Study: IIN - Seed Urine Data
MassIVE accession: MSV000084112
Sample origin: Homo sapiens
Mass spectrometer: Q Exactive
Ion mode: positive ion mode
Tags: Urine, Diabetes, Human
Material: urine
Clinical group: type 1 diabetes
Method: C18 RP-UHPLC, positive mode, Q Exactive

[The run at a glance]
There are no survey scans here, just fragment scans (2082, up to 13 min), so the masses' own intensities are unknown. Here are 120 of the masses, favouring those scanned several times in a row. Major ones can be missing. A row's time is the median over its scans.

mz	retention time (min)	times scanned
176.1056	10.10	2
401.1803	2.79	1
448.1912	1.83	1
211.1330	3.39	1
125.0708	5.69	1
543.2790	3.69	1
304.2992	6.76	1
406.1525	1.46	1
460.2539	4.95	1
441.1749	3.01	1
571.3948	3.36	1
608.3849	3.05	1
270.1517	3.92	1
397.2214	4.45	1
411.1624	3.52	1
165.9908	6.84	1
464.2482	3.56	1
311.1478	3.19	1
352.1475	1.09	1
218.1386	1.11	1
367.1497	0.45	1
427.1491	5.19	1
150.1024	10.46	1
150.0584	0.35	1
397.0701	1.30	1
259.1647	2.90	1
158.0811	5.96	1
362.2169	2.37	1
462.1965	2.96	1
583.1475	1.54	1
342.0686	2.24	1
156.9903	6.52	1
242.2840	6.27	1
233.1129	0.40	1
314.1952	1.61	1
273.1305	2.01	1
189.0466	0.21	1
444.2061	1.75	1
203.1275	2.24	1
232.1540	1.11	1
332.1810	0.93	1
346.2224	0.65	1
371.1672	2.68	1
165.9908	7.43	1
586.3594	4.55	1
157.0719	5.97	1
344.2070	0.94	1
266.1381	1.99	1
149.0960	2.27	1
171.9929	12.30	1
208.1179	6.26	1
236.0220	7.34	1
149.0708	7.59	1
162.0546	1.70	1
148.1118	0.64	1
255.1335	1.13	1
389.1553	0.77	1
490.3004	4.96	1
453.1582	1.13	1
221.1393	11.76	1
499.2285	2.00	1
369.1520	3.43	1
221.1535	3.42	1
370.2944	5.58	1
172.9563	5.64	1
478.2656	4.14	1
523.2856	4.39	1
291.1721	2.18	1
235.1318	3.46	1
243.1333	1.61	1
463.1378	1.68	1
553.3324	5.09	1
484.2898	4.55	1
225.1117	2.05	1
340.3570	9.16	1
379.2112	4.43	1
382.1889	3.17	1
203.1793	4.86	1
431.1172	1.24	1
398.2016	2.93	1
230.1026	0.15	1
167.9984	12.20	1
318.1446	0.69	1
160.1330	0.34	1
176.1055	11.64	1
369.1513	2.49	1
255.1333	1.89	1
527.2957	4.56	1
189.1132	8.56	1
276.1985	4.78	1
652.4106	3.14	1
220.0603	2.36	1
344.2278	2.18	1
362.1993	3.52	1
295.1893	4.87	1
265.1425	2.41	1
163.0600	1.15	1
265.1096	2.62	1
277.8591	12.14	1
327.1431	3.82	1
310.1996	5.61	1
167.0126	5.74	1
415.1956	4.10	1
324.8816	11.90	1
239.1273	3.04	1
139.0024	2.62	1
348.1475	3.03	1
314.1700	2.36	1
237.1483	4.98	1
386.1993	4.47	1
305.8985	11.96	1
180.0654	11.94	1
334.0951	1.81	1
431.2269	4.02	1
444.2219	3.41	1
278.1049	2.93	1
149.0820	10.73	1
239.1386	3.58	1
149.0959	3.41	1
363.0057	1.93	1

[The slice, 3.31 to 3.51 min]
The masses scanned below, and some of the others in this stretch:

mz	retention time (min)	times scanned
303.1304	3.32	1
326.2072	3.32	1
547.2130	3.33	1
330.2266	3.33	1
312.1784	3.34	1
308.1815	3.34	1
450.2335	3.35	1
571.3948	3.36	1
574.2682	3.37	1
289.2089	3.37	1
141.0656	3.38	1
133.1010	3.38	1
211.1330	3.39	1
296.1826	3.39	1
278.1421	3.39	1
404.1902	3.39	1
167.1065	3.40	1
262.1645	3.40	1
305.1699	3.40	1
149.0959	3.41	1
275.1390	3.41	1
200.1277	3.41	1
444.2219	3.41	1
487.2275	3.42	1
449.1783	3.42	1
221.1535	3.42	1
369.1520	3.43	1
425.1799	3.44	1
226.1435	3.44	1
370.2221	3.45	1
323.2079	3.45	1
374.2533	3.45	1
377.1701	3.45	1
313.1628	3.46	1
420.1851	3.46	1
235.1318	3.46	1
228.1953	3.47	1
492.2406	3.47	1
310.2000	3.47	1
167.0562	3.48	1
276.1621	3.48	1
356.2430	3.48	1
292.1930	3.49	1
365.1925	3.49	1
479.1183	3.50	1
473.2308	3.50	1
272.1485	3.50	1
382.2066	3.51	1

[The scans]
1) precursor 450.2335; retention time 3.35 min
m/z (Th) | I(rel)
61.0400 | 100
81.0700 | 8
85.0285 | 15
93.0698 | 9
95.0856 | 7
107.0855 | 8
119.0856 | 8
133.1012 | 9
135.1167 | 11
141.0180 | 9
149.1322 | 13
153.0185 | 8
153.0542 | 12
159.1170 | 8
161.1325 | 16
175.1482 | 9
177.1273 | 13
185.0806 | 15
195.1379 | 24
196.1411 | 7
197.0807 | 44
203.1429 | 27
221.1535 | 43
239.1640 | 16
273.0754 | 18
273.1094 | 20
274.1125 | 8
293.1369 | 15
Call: Tentative composition C20H36NO10+. Confidence 0.51.
Assigned peaks:
  81.0700: C6H9+
  85.0285: C4H5O2+
  93.0698: C7H9+
  95.0856: C7H11+
  107.0855: C8H11+
  119.0856: C9H11+
  133.1012: C10H13+
  135.1167: C10H15+
  141.0180: C6H5O4+
  149.1322: C11H17+
  153.0185: C7H5O4+
  153.0542: C8H9O3+
  159.1170: C12H15+
  161.1325: C12H17+
  175.1482: C13H19+
  177.1273: C12H17O+
  185.0806: C9H13O4+
  195.1379: C12H19O2+
  197.0807: C10H13O4+
  203.1429: C14H19O+
  221.1535: C14H21O2+
  239.1640: C14H23O3+

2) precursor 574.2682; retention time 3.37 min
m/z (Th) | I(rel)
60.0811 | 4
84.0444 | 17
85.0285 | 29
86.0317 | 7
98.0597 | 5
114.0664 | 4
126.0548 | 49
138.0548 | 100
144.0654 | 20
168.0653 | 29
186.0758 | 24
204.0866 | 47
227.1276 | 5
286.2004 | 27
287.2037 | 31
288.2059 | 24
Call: Tentative composition C27H44NO10S+. Confidence 0.69.
Assigned peaks:
  84.0444: C4H6NO+
  85.0285: C4H5O2+
  98.0597: C5H8NO+
  126.0548: C6H8NO2+
  138.0548: C7H8NO2+
  144.0654: C6H10NO3+
  168.0653: C8H10NO3+
  186.0758: C8H12NO4+
  204.0866: C8H14NO5+
  227.1276: C12H19O4+
  286.2004: C15H28NO4+
  287.2037: C16H31O2S+

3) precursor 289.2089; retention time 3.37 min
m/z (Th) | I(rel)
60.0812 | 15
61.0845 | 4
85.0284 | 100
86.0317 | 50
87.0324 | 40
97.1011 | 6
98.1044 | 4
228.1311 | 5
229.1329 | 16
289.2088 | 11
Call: Fragments with one fitting formula: 85.0284 C4H5O2+, 60.0812 C3H10N+.

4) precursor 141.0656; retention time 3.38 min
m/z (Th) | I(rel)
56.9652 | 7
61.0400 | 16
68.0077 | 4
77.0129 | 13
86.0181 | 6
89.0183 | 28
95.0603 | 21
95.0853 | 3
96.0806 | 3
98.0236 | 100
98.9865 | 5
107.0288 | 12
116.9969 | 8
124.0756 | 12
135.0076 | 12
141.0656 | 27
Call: C6H9N2O2+; most likely C6H8N2O2 as [M+H]+. No structure assigned. Confidence 0.73.
Assigned peaks:
  77.0129: C4HN2+
  95.0603: C5H7N2+ (loss of CH2O2)
  98.0236: C4H4NO2+ (loss of C2H5N)
  141.0656: C6H9N2O2+ precursor

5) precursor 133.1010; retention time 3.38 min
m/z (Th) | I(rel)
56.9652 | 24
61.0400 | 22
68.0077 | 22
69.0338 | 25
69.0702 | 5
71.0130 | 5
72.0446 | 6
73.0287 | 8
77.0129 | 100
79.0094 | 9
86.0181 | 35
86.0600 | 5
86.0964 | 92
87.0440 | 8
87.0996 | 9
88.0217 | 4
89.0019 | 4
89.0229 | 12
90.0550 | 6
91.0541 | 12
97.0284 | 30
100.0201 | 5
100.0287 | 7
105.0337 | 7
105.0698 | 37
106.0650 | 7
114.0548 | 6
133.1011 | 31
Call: Neutral losses: C2H4 to 105.0698, C3H6 to 91.0541. Fragments with one fitting formula: 105.0698 C8H9+, 91.0541 C7H7+, 69.0702 C5H9+.

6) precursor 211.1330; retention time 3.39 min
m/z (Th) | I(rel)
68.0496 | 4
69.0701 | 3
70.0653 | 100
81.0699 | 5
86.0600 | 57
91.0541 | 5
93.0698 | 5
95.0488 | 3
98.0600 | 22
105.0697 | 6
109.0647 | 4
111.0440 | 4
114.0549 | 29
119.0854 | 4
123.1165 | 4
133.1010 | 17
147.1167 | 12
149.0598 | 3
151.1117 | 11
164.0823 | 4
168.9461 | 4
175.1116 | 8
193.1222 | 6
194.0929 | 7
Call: Neutral losses: C2H4O2 to 151.1117, CH2O2 + H2O to 147.1167. Fragments with one fitting formula: 151.1117 C10H15O+, 147.1167 C11H15+, 133.1010 C10H13+, 105.0697 C8H9+, 91.0541 C7H7+, 81.0699 C6H9+.

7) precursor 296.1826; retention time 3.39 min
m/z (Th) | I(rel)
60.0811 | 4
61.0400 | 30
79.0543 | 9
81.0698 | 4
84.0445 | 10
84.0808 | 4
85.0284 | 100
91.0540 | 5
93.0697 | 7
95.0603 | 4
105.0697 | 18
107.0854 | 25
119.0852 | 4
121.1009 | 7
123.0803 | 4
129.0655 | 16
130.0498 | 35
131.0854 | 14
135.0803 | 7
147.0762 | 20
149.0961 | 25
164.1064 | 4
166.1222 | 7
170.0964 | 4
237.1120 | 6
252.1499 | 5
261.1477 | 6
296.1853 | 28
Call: Composition C14H27NNaO4+; not identified further. Another ion of the same compound would help confirm this. Confidence 0.96.
Assigned peaks:
  79.0543: C6H7+
  81.0698: C6H9+
  84.0445: C4H6NO+
  84.0808: C5H10N+
  85.0284: C4H5O2+
  91.0540: C7H7+
  93.0697: C7H9+
  105.0697: C8H9+
  107.0854: C8H11+
  119.0852: C9H11+
  121.1009: C9H13+
  130.0498: C5H8NO3+ (loss of C9H19NaO)
  131.0854: C10H11+
  135.0803: C9H11O+
  149.0961: C10H13O+
  166.1222: C10H16NO+
  296.1853: C14H27NNaO4+ precursor

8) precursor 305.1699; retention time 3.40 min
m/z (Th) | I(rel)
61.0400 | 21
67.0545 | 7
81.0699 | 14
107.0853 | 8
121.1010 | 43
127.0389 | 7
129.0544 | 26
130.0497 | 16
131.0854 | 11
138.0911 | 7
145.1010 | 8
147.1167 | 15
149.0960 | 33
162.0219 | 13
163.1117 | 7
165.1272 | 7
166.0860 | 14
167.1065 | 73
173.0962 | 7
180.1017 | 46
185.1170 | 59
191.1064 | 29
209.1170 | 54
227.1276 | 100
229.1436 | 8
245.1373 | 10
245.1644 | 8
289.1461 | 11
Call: Formula candidates: C13H25N2O6+, score 0.62. The first would be C13H24N2O6 as [M+H]+. Assuming C13H25N2O6+: assigned ions: 245.1373 C12H21O5+, 229.1436 C12H21O4+, 227.1276 C12H19O4+, 209.1170 C12H17O3+, 191.1064 C12H15O2+, 185.1170 C10H17O3+, 180.1017 C10H14NO2+, 173.0962 C12H13O+, 167.1065 C10H15O2+, 166.0860 C9H12NO2+, 165.1272 C11H17O+, 163.1117 C11H15O+, 149.0960 C10H13O+, 147.1167 C11H15+, 145.1010 C11H13+, 138.0911 C8H12NO+, 131.0854 C10H11+, 130.0497 C5H8NO3+, 129.0544 C6H9O3+, 127.0389 C6H7O3+, 121.1010 C9H13+, 107.0853 C8H11+, 81.0699 C6H9+, 67.0545 C5H7+.

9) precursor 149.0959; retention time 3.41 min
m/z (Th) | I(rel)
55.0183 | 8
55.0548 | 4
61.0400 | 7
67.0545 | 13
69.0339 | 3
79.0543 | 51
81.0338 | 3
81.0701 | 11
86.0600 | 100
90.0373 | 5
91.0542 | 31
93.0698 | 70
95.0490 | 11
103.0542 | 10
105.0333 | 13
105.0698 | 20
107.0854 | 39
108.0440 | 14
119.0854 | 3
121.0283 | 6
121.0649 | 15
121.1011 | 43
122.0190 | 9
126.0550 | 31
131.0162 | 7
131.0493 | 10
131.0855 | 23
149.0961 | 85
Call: Composition C10H13O+; not identified further. Confidence 1.00.
Assigned peaks:
  55.0183: C3H3O+ (loss of C7H10)
  67.0545: C5H7+ (loss of C5H6O)
  79.0543: C6H7+ (loss of C4H6O)
  81.0701: C6H9+ (loss of C4H4O)
  91.0542: C7H7+ (loss of C3H6O)
  93.0698: C7H9+ (loss of C3H4O)
  95.0490: C6H7O+ (loss of C4H6)
  103.0542: C8H7+ (loss of C2H6O)
  105.0333: C7H5O+ (loss of C3H8)
  105.0698: C8H9+ (loss of C2H4O)
  107.0854: C8H11+ (loss of C2H2O)
  121.0649: C8H9O+ (loss of C2H4)
  121.1011: C9H13+ (loss of CO)
  131.0855: C10H11+ (loss of H2O)
  149.0961: C10H13O+ precursor

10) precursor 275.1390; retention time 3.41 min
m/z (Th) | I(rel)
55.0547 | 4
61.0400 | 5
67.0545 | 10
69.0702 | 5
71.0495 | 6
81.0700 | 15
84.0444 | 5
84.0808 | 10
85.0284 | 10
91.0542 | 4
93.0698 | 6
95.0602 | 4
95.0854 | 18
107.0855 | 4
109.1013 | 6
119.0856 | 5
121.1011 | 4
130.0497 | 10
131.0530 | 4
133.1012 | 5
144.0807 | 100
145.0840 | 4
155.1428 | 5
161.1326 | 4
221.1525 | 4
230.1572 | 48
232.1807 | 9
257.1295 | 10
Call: C15H19N2O3+; most likely C15H18N2O3 as [M+H]+. No structure assigned. Confidence 0.76.
Assigned peaks:
  67.0545: C5H7+
  69.0702: C5H9+
  71.0495: C4H7O+
  81.0700: C6H9+ (loss of C9H10N2O3)
  84.0444: C4H6NO+ (loss of C11H13NO2)
  84.0808: C5H10N+ (loss of C10H9NO3)
  85.0284: C4H5O2+ (loss of C11H14N2O)
  91.0542: C7H7+ (loss of C8H12N2O3)
  93.0698: C7H9+ (loss of C8H10N2O3)
  95.0854: C7H11+ (loss of C8H8N2O3)
  109.1013: C8H13+ (loss of C7H6N2O3)
  119.0856: C9H11+ (loss of C6H8N2O3)
  130.0497: C5H8NO3+ (loss of C10H11N)
  133.1012: C10H13+ (loss of C5H6N2O3)
  144.0807: C10H10N+ (loss of C5H9NO3)

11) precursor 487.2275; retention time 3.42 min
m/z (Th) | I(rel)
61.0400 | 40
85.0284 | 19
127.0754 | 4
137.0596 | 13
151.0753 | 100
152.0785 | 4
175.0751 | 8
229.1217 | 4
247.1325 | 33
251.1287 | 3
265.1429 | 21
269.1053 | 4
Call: Tentative composition C22H35N2O10+. Another ion of the same compound would help confirm this. Confidence 0.50.
Assigned peaks:
  85.0284: C4H5O2+
  137.0596: C8H9O2+
  151.0753: C9H11O2+
  175.0751: C11H11O2+
  247.1325: C15H19O3+
  265.1429: C15H21O4+

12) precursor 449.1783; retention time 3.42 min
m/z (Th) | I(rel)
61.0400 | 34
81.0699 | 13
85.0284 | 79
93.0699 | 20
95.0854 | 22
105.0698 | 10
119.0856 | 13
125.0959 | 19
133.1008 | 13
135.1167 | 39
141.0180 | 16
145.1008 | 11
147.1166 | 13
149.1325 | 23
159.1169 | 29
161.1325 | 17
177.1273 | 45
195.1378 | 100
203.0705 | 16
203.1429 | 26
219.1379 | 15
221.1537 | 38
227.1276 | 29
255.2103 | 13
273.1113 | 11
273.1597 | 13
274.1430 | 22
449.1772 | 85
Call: C21H30NaO9+; most likely C21H30O9 as [M+Na]+. No structure assigned. Another ion of the same compound would help confirm this. Confidence 0.92.
Assigned peaks:
  81.0699: C6H9+
  85.0284: C4H5O2+
  93.0699: C7H9+
  95.0854: C7H11+
  105.0698: C8H9+
  119.0856: C9H11+
  125.0959: C8H13O+
  133.1008: C10H13+
  135.1167: C10H15+
  141.0180: C6H5O4+
  145.1008: C11H13+
  147.1166: C11H15+
  149.1325: C11H17+
  159.1169: C12H15+
  161.1325: C12H17+
  177.1273: C12H17O+
  195.1378: C12H19O2+
  203.0705: C12H11O3+
  203.1429: C14H19O+
  219.1379: C14H19O2+
  221.1537: C14H21O2+
  227.1276: C12H19O4+
  273.1113: C16H17O4+
  449.1772: C21H30NaO9+ precursor

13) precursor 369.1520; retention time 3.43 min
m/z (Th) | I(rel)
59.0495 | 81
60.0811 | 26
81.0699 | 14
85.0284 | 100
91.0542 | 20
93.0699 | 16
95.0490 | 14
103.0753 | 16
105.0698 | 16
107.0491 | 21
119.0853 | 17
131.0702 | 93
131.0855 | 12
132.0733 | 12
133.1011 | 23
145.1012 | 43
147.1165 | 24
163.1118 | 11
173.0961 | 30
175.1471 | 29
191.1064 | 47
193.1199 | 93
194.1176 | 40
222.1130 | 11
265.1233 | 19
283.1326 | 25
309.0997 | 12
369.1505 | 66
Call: C16H26NaO8+; most likely C16H26O8 as [M+Na]+. No structure assigned. This scan alone may not settle the call. Confidence 0.80.
Assigned peaks:
  59.0495: C3H7O+
  81.0699: C6H9+
  85.0284: C4H5O2+
  91.0542: C7H7+
  93.0699: C7H9+
  95.0490: C6H7O+
  103.0753: C5H11O2+
  105.0698: C8H9+
  107.0491: C7H7O+
  119.0853: C9H11+
  131.0702: C6H11O3+
  131.0855: C10H11+
  133.1011: C10H13+
  145.1012: C11H13+
  147.1165: C11H15+
  163.1118: C11H15O+
  173.0961: C12H13O+
  175.1471: C13H19+ (loss of C3H7NaO8)
  191.1064: C12H15O2+
  193.1199: C10H18NaO2+ (loss of C6H8O6)
  369.1505: C16H26NaO8+ precursor

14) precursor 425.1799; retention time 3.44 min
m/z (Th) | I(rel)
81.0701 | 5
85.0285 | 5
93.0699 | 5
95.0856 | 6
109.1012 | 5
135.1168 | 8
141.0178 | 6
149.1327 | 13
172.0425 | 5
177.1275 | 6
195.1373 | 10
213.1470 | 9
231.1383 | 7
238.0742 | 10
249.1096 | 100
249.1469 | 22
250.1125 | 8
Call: Fragments with one fitting formula: 149.1327 C11H17+, 135.1168 C10H15+, 95.0856 C7H11+, 81.0701 C6H9+.

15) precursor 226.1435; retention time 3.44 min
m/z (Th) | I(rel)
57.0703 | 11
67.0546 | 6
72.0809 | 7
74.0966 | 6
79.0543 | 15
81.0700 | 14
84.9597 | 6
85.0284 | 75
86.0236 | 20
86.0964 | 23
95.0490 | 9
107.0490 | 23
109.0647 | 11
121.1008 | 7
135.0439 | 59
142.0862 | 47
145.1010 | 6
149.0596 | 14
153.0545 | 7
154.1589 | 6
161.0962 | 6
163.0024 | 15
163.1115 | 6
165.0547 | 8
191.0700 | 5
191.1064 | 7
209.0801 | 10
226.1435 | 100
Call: Tentatively the lipid FA 8:3;O2 amide of isobutylamine (C12H19NO3, [M+H]+). Confidence 0.64.
Assigned peaks:
  57.0703: C4H9+ (loss of C8H11NO3)
  67.0546: C5H7+ (loss of C7H13NO3)
  72.0809: C4H10N+ (loss of C8H10O3)
  74.0966: C4H12N+ (loss of C8H8O3)
  79.0543: C6H7+ (loss of C6H13NO3)
  81.0700: C6H9+ (loss of C6H11NO3)
  85.0284: C4H5O2+ (loss of C8H15NO)
  86.0236: C3H4NO2+ (loss of C9H16O)
  86.0964: C5H12N+ (loss of C7H8O3)
  95.0490: C6H7O+ (loss of C6H13NO2)
  107.0490: C7H7O+ (loss of C5H13NO2)
  109.0647: C7H9O+ (loss of C5H11NO2)
  121.1008: C9H13+ (loss of C3H7NO3)
  142.0862: C7H12NO2+ (loss of C5H8O)
  145.1010: C11H13+
  149.0596: C9H9O2+
  153.0545: C8H9O3+ (loss of C4H11N)
  154.1589: C10H20N+ (loss of C2O3)
  161.0962: C11H13O+
  163.1115: C11H15O+ (loss of CH5NO2)
  191.1064: C12H15O2+ (loss of H2O + NH3)
  226.1435: C12H20NO3+ precursor

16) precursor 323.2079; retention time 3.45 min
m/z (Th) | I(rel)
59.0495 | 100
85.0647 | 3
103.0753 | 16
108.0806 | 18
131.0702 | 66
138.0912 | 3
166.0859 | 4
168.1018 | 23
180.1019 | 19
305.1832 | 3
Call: Fragments with one fitting formula: 131.0702 C6H11O3+, 108.0806 C7H10N+, 103.0753 C5H11O2+, 59.0495 C3H7O+. Formula candidates: C16H27N4O3+, score 0.18.

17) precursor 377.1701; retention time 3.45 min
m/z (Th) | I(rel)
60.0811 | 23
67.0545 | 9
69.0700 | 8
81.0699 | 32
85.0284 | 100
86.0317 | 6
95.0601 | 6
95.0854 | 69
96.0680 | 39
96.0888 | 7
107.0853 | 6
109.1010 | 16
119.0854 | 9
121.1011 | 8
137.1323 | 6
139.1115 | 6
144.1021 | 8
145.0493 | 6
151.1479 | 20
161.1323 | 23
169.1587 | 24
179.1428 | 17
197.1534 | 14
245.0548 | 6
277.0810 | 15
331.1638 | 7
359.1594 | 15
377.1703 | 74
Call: Tentative composition C19H25N2O6+. Confidence 0.90.
Assigned peaks:
  60.0811: C3H10N+
  67.0545: C5H7+
  69.0700: C5H9+
  81.0699: C6H9+
  85.0284: C4H5O2+
  95.0601: C5H7N2+
  95.0854: C7H11+
  107.0853: C8H11+
  109.1010: C8H13+
  119.0854: C9H11+
  121.1011: C9H13+
  137.1323: C10H17+
  139.1115: C9H15O+
  144.1021: C7H14NO2+
  145.0493: C6H9O4+
  151.1479: C11H19+
  161.1323: C12H17+
  169.1587: C11H21O+
  179.1428: C12H19O+ (loss of C7H6N2O5)
  197.1534: C12H21O2+ (loss of C7H4N2O4)
  245.0548: C12H9N2O4+ (loss of C7H16O2)
  277.0810: C13H13N2O5+ (loss of C6H12O)
  331.1638: C18H23N2O4+ (loss of CH2O2)
  359.1594: C19H23N2O5+ (loss of H2O)
  377.1703: C19H25N2O6+ precursor

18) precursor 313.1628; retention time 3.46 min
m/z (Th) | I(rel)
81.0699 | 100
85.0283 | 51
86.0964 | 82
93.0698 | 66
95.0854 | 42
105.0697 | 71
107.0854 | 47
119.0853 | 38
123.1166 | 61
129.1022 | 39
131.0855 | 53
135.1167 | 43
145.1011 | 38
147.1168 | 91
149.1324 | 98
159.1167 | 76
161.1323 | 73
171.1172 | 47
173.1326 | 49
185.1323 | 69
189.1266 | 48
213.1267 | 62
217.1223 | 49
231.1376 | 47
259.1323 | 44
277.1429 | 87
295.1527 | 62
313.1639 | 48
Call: Neutral losses: H2O to 295.1527, 2 H2O to 277.1429, 3 H2O to 259.1323. Fragments with one fitting formula: 173.1326 C13H17+, 171.1172 C13H15+, 161.1323 C12H17+, 159.1167 C12H15+, 149.1324 C11H17+, 147.1168 C11H15+, 145.1011 C11H13+, 135.1167 C10H15+, 131.0855 C10H11+, 129.1022 C6H13N2O+, 123.1166 C9H15+, 119.0853 C9H11+, 107.0854 C8H11+, 105.0697 C8H9+, 95.0854 C7H11+, 93.0698 C7H9+, 86.0964 C5H12N+, 85.0283 C4H5O2+, 81.0699 C6H9+.

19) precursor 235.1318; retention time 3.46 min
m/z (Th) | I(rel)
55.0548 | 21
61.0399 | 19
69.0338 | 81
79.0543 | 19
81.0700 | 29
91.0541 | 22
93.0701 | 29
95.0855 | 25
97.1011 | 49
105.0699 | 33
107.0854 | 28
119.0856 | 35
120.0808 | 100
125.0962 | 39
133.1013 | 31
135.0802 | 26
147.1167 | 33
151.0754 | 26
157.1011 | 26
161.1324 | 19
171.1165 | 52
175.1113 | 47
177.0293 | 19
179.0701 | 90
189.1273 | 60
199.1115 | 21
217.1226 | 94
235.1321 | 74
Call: Neutral losses: H2O to 217.1226, CH2O2 to 189.1273, C4H8 to 179.0701, CH2O2 + H2O to 171.1165. Fragments with one fitting formula: 171.1165 C13H15+, 161.1324 C12H17+, 157.1011 C12H13+, 151.0754 C9H11O2+, 147.1167 C11H15+, 135.0802 C9H11O+, 133.1013 C10H13+, 125.0962 C8H13O+, 119.0856 C9H11+, 107.0854 C8H11+, 105.0699 C8H9+, 97.1011 C7H13+, 95.0855 C7H11+, 93.0701 C7H9+, 91.0541 C7H7+, 81.0700 C6H9+, 79.0543 C6H7+, 69.0338 C4H5O+, 55.0548 C4H7+.

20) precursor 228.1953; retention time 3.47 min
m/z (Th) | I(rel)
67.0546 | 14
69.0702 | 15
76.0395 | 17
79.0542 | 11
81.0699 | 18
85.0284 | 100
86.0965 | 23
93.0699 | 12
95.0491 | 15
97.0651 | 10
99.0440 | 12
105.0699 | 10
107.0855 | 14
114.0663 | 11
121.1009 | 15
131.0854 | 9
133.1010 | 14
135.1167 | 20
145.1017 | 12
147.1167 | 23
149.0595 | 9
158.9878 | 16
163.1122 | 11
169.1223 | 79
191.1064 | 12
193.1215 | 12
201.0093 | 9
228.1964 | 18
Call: C13H26NO2+; most likely C13H26NO2 as [M]+. No structure assigned. Confidence 0.92. Class: Organonitrogen compounds.
Assigned peaks:
  67.0546: C5H7+ (loss of C8H19NO2)
  69.0702: C5H9+ (loss of C8H17NO2)
  76.0395: C2H6NO2+ (loss of C11H20)
  79.0542: C6H7+
  81.0699: C6H9+ (loss of C7H17NO2)
  85.0284: C4H5O2+ (loss of C9H21N)
  86.0965: C5H12N+ (loss of C8H14O2)
  93.0699: C7H9+
  95.0491: C6H7O+
  97.0651: C6H9O+ (loss of C7H17NO)
  99.0440: C5H7O2+ (loss of C8H19N)
  105.0699: C8H9+
  107.0855: C8H11+
  121.1009: C9H13+
  133.1010: C10H13+
  135.1167: C10H15+
  147.1167: C11H15+
  169.1223: C10H17O2+ (loss of C3H9N)
  228.1964: C13H26NO2+ precursor

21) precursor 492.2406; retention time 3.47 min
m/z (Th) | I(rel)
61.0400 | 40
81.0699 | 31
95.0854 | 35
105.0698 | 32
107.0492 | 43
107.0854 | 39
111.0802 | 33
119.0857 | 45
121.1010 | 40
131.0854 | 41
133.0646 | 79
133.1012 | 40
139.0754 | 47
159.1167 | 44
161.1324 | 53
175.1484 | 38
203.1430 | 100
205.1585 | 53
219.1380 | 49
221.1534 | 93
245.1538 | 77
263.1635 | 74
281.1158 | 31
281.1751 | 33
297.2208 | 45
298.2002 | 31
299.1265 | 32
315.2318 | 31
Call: Formula candidates: C26H38NO6S+, score 0.63. Assuming C26H38NO6S+: assigned ions: 315.2318 C21H31O2+, 299.1265 C18H19O4+, 298.2002 C16H28NO4+, 297.2208 C21H29O+, 281.1751 C16H25O4+, 263.1635 C16H23O3+, 245.1538 C16H21O2+, 221.1534 C14H21O2+, 219.1380 C14H19O2+, 205.1585 C14H21O+, 203.1430 C14H19O+, 175.1484 C13H19+, 161.1324 C12H17+, 159.1167 C12H15+, 139.0754 C8H11O2+, 133.1012 C10H13+, 133.0646 C9H9O+, 131.0854 C10H11+, 121.1010 C9H13+, 119.0857 C9H11+, 111.0802 C7H11O+, 107.0854 C8H11+, 107.0492 C7H7O+, 105.0698 C8H9+, 95.0854 C7H11+, 81.0699 C6H9+.

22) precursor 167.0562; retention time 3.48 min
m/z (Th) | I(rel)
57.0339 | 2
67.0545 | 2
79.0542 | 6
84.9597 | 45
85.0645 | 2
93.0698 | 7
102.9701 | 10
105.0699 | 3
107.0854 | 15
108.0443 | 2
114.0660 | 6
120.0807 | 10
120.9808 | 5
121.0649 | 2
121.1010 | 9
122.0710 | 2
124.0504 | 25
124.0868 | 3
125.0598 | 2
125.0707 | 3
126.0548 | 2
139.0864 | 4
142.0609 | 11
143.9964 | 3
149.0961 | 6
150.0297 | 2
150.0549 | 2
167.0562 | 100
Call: C6H7N4O2+; most likely C6H6N4O2 as [M+H]+. No structure assigned.

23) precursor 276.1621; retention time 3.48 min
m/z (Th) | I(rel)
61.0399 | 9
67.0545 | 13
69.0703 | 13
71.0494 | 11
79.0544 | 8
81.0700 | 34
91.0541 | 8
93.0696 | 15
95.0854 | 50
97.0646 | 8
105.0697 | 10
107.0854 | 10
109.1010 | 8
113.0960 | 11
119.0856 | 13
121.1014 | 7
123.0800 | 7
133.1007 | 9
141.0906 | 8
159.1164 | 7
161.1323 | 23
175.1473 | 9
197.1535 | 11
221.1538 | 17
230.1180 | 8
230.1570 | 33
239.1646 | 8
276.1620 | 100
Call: Level 4: C13H25NO3S | [M+H]+.
Assigned peaks:
  67.0545: C5H7+
  69.0703: C5H9+
  71.0494: C4H7O+
  79.0544: C6H7+
  81.0700: C6H9+ (loss of C7H17NO3S)
  91.0541: C7H7+
  93.0696: C7H9+
  95.0854: C7H11+ (loss of C6H15NO3S)
  97.0646: C6H9O+ (loss of C7H17NO2S)
  105.0697: C8H9+
  107.0854: C8H11+
  109.1010: C8H13+ (loss of C5H13NO3S)
  113.0960: C7H13O+ (loss of C6H13NO2S)
  119.0856: C9H11+
  121.1014: C9H13+
  123.0800: C8H11O+
  133.1007: C10H13+
  141.0906: C8H13O2+ (loss of C5H13NOS)
  159.1164: C12H15+
  161.1323: C12H17+
  175.1473: C13H19+
  197.1535: C12H21O2+ (loss of CH5NOS)
  230.1570: C12H24NOS+ (loss of CH2O2)
  276.1620: C13H26NO3S+ precursor

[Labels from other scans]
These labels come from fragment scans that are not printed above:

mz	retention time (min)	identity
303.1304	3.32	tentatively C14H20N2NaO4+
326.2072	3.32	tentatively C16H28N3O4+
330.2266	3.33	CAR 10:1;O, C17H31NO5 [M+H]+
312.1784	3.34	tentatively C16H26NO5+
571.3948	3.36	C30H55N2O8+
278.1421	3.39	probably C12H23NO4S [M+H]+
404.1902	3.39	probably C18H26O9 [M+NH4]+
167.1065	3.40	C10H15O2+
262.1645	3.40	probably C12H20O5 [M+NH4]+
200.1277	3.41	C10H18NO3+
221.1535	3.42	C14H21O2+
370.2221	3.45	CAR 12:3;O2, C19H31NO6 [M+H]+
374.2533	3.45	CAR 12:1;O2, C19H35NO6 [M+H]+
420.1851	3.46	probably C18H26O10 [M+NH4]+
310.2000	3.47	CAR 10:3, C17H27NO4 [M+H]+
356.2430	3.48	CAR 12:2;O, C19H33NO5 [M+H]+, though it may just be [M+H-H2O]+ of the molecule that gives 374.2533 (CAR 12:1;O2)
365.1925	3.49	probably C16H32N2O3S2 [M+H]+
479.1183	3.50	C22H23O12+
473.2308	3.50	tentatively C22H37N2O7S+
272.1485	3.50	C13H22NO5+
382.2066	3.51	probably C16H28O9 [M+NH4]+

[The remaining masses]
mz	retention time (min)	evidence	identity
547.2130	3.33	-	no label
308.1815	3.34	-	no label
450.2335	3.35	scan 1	tentatively C20H36NO10+
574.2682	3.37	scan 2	tentatively C27H44NO10S+
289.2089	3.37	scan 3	no label
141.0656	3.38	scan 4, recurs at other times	probably C6H8N2O2 [M+H]+ (perhaps background, or a peak's tail)
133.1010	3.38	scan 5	no label
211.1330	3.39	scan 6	no label
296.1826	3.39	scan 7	probably C14H27NNaO4+
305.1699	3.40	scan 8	no label
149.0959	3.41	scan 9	C10H13O+
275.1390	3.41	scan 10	probably C15H18N2O3 [M+H]+
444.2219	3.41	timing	probably [M+NH4]+ of the molecule that gives 449.1783 (C21H30O9)
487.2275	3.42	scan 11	tentatively C22H35N2O10+
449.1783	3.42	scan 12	probably C21H30O9 [M+Na]+
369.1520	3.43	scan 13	probably C16H26O8 [M+Na]+
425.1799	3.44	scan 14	no label
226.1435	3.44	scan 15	tentatively FA 8:3;O2 amide of isobutylamine, C12H19NO3 [M+H]+
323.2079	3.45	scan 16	no label
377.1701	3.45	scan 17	tentatively C19H25N2O6+
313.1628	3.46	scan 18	no label
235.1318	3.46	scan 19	no label
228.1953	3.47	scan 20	probably C13H26NO2 [M]+
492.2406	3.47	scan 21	no label
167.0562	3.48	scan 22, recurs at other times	probably C6H6N4O2 [M+H]+ (perhaps background, or a peak's tail)
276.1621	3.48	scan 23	probably C13H25NO3S [M+H]+
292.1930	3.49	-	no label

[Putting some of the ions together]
- At 3.42 min, 2 masses probably come from one molecule, C21H30O9: 449.1783 [M+Na]+ and 444.2219 [M+NH4]+.